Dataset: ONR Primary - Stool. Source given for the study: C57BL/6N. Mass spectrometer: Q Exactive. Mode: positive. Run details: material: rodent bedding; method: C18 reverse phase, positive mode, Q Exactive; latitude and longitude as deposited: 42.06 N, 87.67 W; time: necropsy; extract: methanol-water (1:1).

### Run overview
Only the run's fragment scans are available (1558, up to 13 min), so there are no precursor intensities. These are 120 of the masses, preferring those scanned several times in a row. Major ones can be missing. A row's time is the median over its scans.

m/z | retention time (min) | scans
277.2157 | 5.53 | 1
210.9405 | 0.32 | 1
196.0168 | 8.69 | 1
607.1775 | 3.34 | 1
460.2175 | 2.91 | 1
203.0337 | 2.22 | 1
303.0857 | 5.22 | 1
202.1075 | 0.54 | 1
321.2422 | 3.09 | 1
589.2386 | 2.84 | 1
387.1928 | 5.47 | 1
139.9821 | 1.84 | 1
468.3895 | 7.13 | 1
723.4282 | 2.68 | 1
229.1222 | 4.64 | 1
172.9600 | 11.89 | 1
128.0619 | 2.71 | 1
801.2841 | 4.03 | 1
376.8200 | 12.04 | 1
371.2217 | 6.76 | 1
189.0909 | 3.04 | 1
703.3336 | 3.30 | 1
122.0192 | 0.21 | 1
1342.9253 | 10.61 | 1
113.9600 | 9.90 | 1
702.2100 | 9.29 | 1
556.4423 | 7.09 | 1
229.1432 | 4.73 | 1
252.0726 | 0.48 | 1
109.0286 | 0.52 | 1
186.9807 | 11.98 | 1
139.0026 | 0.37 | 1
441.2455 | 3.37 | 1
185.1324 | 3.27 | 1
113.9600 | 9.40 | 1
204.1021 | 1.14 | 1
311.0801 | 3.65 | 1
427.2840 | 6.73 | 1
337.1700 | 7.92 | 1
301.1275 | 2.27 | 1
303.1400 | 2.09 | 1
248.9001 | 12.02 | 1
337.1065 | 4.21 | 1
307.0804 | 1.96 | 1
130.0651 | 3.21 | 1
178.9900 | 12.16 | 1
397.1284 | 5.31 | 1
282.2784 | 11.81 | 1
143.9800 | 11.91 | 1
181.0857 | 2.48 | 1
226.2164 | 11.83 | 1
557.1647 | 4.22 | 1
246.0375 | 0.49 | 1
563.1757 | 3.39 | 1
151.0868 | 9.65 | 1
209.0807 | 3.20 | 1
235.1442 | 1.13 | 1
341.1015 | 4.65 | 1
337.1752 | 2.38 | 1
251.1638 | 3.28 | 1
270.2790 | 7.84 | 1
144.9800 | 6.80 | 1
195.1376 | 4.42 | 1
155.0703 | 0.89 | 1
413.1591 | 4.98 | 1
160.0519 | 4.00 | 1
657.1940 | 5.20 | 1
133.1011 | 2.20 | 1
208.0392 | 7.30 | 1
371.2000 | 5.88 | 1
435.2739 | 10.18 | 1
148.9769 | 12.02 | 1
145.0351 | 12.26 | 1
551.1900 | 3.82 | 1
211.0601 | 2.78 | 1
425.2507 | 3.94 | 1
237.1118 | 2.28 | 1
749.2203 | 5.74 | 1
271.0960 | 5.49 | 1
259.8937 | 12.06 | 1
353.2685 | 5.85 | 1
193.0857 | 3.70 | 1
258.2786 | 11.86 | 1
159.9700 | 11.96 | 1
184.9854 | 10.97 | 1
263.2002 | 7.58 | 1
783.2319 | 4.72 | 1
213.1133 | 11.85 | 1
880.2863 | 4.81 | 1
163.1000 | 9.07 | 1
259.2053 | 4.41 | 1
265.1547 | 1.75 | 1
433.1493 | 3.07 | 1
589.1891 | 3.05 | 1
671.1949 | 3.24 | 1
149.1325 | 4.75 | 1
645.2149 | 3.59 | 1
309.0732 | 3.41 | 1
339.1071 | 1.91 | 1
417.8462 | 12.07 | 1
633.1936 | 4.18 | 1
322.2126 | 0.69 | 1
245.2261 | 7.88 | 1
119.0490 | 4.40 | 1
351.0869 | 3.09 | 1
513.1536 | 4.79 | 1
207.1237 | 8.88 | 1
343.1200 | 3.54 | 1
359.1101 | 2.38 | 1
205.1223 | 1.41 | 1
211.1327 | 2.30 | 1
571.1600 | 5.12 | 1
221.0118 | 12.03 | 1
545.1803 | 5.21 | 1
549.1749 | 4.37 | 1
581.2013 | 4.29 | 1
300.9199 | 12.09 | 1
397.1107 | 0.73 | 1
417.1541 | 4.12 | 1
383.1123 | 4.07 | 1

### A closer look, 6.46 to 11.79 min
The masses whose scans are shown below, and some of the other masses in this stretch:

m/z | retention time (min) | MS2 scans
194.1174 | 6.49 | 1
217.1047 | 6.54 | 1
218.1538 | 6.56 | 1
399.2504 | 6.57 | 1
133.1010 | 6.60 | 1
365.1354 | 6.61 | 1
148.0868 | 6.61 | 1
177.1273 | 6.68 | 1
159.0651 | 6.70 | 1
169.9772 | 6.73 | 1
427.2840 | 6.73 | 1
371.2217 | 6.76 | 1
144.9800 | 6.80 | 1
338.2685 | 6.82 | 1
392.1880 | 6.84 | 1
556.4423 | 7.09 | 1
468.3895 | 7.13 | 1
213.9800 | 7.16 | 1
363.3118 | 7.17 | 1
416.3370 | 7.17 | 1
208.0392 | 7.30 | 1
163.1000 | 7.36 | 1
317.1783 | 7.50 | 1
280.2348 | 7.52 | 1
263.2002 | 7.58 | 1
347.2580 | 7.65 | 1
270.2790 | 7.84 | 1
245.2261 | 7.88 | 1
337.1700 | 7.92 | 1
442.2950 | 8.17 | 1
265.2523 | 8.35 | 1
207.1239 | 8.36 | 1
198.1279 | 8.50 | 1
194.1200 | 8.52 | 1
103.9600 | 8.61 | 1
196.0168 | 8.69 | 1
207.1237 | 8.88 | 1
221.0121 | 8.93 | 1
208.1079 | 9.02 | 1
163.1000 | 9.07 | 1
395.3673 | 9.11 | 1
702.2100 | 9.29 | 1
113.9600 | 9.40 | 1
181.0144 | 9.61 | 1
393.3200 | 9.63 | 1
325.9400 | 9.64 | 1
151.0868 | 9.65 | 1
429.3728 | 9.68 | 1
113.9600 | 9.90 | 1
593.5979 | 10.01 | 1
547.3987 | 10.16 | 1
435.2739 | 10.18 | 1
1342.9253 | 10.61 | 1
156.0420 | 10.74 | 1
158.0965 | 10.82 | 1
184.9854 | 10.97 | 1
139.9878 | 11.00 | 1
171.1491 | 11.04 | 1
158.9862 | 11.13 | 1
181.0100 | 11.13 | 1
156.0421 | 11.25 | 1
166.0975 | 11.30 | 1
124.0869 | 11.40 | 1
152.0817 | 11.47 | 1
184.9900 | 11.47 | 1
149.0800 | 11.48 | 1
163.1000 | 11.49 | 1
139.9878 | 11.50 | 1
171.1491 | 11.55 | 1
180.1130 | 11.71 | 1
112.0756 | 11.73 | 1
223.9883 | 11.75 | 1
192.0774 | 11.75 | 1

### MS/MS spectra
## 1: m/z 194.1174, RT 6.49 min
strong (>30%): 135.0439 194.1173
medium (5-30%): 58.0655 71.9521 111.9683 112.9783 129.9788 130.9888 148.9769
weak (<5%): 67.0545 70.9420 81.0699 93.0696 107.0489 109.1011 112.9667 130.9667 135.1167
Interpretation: Likely formula C11H16NO2 ([M]+, ion C11H16NO2+). Confidence 0.80.
Candidates for C11H16NO2 [M]+, with the chance of each:
- (4-carboxyphenyl)methyl-trimethylazanium, C[N+](C)(C)Cc1ccc(C(=O)O)cc1 (48%)
- (3-carboxyphenyl)methyl-trimethylazanium, C[N+](C)(C)Cc1cccc(C(=O)O)c1 (3%)
- other (49%)
Assigned peaks:
- 58.0655 C3H8N+
- 81.0699 C6H9+
- 93.0696 C7H9+
- 107.0489 C7H7O+ (C4H9NO lost)
- 135.0439 C8H7O2+ (C3H9N lost)
- 194.1173 precursor

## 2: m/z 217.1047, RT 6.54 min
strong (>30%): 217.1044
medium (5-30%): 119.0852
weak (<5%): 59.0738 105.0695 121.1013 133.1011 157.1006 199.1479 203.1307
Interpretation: Reads as inorganic or metal-containing ion. This scan alone may not settle the call. Confidence 0.78.

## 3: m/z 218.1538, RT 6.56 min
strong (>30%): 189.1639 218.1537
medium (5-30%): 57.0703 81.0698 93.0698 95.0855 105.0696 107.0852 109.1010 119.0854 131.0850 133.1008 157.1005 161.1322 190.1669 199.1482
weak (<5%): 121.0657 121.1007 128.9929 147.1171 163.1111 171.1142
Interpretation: Composition C14H20NO+; not identified further. Confidence 0.93.
Assigned peaks:
- 57.0703 C4H9+
- 81.0698 C6H9+
- 93.0698 C7H9+
- 95.0855 C7H11+
- 105.0696 C8H9+
- 107.0852 C8H11+
- 109.1010 C8H13+
- 119.0854 C9H11+ (C5H9NO lost)
- 121.0657 C8H9O+ (C6H11N lost)
- 121.1007 C9H13+ (C5H7NO lost)
- 131.0850 C10H11+ (C4H9NO lost)
- 133.1008 C10H13+ (C4H7NO lost)
- 147.1171 C11H15+ (C3H5NO lost)
- 157.1005 C12H13+ (C2H7NO lost)
- 161.1322 C12H17+ (C2H3NO lost)
- 163.1111 C11H15O+ (C3H5N lost)
- 218.1537 precursor

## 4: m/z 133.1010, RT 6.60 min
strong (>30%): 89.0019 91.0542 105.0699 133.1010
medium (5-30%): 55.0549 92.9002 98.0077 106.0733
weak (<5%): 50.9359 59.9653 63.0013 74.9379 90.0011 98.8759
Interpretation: Likely formula C10H14O ([M+H-H2O]+, ion C10H13+). This scan alone may not settle the call. Confidence 0.89.
Candidates for C10H14O [M+H-H2O]+, with the chance of each:
- 4-tert-Butylphenol, CC(C)(C)c1ccc(O)cc1 (12%)
- p-Cymen-8-ol, Cc1ccc(C(C)(C)O)cc1 (4%)
- Cuminyl alcohol, CC(C)c1ccc(CO)cc1 (3%)
- other (81%)
Assigned peaks:
- 55.0549 C4H7+ (C6H6 lost)
- 91.0542 C7H7+ (C3H6 lost)
- 105.0699 C8H9+ (C2H4 lost)
- 133.1010 precursor

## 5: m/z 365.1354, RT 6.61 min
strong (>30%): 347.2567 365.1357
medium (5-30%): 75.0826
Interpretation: Tentative composition C20H22NaO5+. This scan alone may not settle the call.

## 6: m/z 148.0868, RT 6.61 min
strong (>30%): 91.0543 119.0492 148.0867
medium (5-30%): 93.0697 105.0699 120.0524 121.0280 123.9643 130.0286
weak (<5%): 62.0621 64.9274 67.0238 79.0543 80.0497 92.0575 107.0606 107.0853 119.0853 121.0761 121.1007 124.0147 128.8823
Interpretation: Likely formula C8H9N3 ([M+H]+, ion C8H10N3+).

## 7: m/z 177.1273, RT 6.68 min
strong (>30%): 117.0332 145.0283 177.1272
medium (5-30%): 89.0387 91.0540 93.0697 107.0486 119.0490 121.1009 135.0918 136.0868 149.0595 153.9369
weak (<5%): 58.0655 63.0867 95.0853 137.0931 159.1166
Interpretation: Composition C12H17O+; not identified further.

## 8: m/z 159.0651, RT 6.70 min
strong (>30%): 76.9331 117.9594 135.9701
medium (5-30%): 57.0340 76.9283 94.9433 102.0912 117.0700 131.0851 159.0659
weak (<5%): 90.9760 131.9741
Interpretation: Reads as inorganic or metal-containing ion. This scan alone may not settle the call. Confidence 0.78.

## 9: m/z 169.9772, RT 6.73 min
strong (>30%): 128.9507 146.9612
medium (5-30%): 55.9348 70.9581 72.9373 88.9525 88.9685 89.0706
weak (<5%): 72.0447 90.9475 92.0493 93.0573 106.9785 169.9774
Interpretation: Reads as inorganic or metal-containing ion. Confidence 0.80.

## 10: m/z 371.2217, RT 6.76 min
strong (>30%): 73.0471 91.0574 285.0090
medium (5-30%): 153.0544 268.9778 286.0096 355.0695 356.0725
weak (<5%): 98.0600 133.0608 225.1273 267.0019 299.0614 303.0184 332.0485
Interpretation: Reads as siloxane background ion. Confidence 0.95.

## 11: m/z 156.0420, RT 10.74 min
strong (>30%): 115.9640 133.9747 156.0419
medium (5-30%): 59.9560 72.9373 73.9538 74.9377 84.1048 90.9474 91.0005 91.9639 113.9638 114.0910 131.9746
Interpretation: Reads as inorganic or metal-containing ion. Confidence 0.80.

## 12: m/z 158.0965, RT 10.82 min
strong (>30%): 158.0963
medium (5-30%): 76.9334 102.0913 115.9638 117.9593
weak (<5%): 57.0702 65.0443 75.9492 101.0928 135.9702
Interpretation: Reads as inorganic or metal-containing ion. This scan alone may not settle the call. Confidence 0.78.

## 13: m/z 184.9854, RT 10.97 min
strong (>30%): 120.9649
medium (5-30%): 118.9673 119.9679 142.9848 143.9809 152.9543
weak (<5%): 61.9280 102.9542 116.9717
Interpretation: Reads as inorganic or metal-containing ion. Confidence 0.80.

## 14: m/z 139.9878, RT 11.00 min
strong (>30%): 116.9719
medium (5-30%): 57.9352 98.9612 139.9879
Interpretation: Reads as inorganic or metal-containing ion. Confidence 0.80.

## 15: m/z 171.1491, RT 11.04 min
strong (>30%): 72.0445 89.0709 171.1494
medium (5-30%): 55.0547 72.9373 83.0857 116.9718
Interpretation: Tentatively 3-Cyclohexyl-1,1-dimethylurea, CN(C)C(=O)NC1CCCCC1 (C9H18N2O, [M+H]+). Confidence 0.58.
Candidates for C9H18N2O [M+H]+, with the chance of each:
- 3-Cyclohexyl-1,1-dimethylurea, CN(C)C(=O)NC1CCCCC1 (58%)
- other (42%)
Assigned peaks:
- 55.0547 C4H7+
- 72.0445 C3H6NO+ (C6H13N lost)
- 83.0857 C6H11+ (C3H8N2O lost)
- 89.0709 C3H9N2O+ (C6H10 lost)
- 171.1494 precursor

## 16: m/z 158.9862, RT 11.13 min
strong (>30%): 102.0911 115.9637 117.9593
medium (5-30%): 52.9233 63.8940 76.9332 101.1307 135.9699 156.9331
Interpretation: Reads as inorganic or metal-containing ion. Confidence 0.80.

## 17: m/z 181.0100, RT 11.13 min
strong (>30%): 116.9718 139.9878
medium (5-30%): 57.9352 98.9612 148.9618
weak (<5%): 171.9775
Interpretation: Reads as inorganic or metal-containing ion. Confidence 0.80.

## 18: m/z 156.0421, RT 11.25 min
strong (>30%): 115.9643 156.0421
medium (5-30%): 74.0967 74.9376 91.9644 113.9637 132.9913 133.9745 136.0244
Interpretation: Reads as inorganic or metal-containing ion. Confidence 0.80.

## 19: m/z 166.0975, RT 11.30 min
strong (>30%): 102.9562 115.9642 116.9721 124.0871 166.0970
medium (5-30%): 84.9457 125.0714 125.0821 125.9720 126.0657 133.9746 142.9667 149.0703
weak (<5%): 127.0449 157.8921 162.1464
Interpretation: Likely formula C8H11N3O ([M+H]+, ion C8H12N3O+). Some main peaks are unassigned, so the spectrum may be mixed.

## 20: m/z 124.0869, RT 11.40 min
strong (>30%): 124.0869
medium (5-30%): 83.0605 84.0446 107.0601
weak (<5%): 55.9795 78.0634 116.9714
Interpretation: Composition C6H10N3+; not identified further. Confidence 1.00.
Assigned peaks:
- 83.0605 C4H7N2+ (C2H3N lost)
- 107.0601 C6H7N2+ (NH3 lost)
- 124.0869 precursor

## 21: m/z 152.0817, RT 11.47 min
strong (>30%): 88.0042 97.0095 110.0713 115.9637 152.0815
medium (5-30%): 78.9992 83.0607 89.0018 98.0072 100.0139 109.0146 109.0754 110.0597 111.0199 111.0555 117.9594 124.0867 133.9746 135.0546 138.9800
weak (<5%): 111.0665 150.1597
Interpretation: Tentative composition C7H10N3O+.

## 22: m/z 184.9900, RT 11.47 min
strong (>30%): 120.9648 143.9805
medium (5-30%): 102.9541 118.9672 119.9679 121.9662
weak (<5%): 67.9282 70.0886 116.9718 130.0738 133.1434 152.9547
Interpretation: Reads as inorganic or metal-containing ion. Confidence 0.80.

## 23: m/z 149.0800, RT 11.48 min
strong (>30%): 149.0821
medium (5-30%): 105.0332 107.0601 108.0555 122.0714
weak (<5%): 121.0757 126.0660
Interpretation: Low-mass fragments fit 121.0757 C7H9N2+, 107.0601 C6H7N2+.

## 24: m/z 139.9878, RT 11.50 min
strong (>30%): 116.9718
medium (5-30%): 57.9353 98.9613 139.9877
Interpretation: Reads as inorganic or metal-containing ion. Confidence 0.80.

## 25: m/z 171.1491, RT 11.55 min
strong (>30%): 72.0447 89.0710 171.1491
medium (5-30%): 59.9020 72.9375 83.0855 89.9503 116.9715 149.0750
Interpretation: Tentatively 3-Cyclohexyl-1,1-dimethylurea, CN(C)C(=O)NC1CCCCC1 (C9H18N2O, [M+H]+). Confidence 0.57.
Candidates for C9H18N2O [M+H]+, with the chance of each:
- 3-Cyclohexyl-1,1-dimethylurea, CN(C)C(=O)NC1CCCCC1 (57%)
- other (43%)
Assigned peaks:
- 72.0447 C3H6NO+ (C6H13N lost)
- 83.0855 C6H11+ (C3H8N2O lost)
- 89.0710 C3H9N2O+ (C6H10 lost)
- 171.1491 precursor

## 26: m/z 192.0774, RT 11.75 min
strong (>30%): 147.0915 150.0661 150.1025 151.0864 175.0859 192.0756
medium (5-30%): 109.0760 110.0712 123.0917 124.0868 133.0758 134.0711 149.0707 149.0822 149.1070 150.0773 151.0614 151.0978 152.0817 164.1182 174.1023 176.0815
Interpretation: Mass differences fit C2H2O to 150.0661, HNCO to 149.0707. Low-mass fragments fit 152.0817 C7H10N3O+, 134.0711 C7H8N3+, 133.0758 C8H9N2+, 110.0712 C5H8N3+, 109.0760 C6H9N2+.

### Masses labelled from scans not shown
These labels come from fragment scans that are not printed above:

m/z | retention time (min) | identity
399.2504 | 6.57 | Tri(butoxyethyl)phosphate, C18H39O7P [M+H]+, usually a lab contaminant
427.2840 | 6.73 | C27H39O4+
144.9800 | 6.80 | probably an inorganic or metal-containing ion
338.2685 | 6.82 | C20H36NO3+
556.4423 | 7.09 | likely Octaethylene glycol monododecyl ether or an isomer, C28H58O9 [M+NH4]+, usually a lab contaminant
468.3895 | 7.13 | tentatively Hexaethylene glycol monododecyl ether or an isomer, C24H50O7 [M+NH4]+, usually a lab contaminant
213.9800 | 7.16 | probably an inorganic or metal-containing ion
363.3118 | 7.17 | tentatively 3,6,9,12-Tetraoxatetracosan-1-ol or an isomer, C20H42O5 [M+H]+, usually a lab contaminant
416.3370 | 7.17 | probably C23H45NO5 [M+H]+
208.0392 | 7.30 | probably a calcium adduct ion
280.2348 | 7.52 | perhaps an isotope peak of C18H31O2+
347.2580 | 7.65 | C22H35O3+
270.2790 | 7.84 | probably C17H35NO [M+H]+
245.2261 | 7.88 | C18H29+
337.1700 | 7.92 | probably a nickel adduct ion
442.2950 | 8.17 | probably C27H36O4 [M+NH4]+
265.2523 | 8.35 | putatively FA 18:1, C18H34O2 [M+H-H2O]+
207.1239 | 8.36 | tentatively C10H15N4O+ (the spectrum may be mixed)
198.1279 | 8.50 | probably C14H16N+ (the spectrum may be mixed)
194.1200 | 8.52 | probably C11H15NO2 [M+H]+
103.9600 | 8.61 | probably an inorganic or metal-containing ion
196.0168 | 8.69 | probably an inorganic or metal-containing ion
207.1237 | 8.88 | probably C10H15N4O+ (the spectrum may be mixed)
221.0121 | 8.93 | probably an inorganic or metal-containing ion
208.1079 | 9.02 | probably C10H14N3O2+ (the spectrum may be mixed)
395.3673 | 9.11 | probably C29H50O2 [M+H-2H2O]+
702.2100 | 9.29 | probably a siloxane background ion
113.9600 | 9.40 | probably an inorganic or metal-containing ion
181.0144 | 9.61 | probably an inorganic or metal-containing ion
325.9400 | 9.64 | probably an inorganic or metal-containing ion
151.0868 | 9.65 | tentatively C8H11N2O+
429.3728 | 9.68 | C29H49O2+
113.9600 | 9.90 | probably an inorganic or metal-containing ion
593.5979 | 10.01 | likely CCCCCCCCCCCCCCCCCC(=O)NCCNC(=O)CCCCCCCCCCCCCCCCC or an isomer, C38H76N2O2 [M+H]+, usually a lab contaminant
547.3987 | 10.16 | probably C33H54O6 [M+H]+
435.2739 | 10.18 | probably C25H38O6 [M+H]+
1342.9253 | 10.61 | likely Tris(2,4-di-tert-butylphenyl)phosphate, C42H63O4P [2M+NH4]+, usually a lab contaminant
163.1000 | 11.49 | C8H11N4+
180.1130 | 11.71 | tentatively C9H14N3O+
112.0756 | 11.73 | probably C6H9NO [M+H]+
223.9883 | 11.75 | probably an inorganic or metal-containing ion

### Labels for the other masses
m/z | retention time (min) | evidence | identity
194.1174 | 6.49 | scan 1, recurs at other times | probably C11H16NO2 [M]+ (perhaps background, or a peak's tail)
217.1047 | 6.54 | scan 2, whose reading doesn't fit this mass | not assigned
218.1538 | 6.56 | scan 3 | C14H20NO+
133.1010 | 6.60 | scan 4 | probably C10H14O [M+H-H2O]+
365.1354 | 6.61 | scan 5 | tentatively C20H22NaO5+
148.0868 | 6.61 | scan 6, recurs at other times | probably C8H9N3 [M+H]+ (perhaps background, or a peak's tail)
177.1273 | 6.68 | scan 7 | probably C12H17O+
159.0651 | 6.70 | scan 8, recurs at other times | probably an inorganic or metal-containing ion (perhaps background, or a peak's tail)
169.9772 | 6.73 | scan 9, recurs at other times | probably an inorganic or metal-containing ion (perhaps background, or a peak's tail)
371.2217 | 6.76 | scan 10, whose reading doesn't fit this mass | not assigned
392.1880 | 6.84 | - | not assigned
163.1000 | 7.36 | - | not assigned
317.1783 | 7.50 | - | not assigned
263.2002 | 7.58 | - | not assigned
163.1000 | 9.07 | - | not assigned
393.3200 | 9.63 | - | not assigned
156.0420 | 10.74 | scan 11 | probably an inorganic or metal-containing ion
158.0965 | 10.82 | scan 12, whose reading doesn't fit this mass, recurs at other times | not assigned (perhaps background, or a peak's tail)
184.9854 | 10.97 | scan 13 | probably an inorganic or metal-containing ion
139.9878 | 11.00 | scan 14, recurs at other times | probably an inorganic or metal-containing ion (perhaps background, or a peak's tail)
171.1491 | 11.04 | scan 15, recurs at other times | tentatively 3-Cyclohexyl-1,1-dimethylurea, C9H18N2O [M+H]+ (perhaps background, or a peak's tail)
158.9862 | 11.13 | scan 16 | probably an inorganic or metal-containing ion
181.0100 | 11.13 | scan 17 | probably an inorganic or metal-containing ion
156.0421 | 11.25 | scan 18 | probably an inorganic or metal-containing ion
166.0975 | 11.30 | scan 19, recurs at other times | probably C8H11N3O [M+H]+ (the spectrum may be mixed) (perhaps background, or a peak's tail)
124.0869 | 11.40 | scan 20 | C6H10N3+
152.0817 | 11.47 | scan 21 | tentatively C7H10N3O+
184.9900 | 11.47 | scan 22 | probably an inorganic or metal-containing ion
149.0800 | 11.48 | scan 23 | not assigned
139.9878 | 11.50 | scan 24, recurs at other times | probably an inorganic or metal-containing ion (perhaps background, or a peak's tail)
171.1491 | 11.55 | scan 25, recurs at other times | tentatively 3-Cyclohexyl-1,1-dimethylurea, C9H18N2O [M+H]+ (perhaps background, or a peak's tail)
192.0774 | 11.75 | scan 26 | not assigned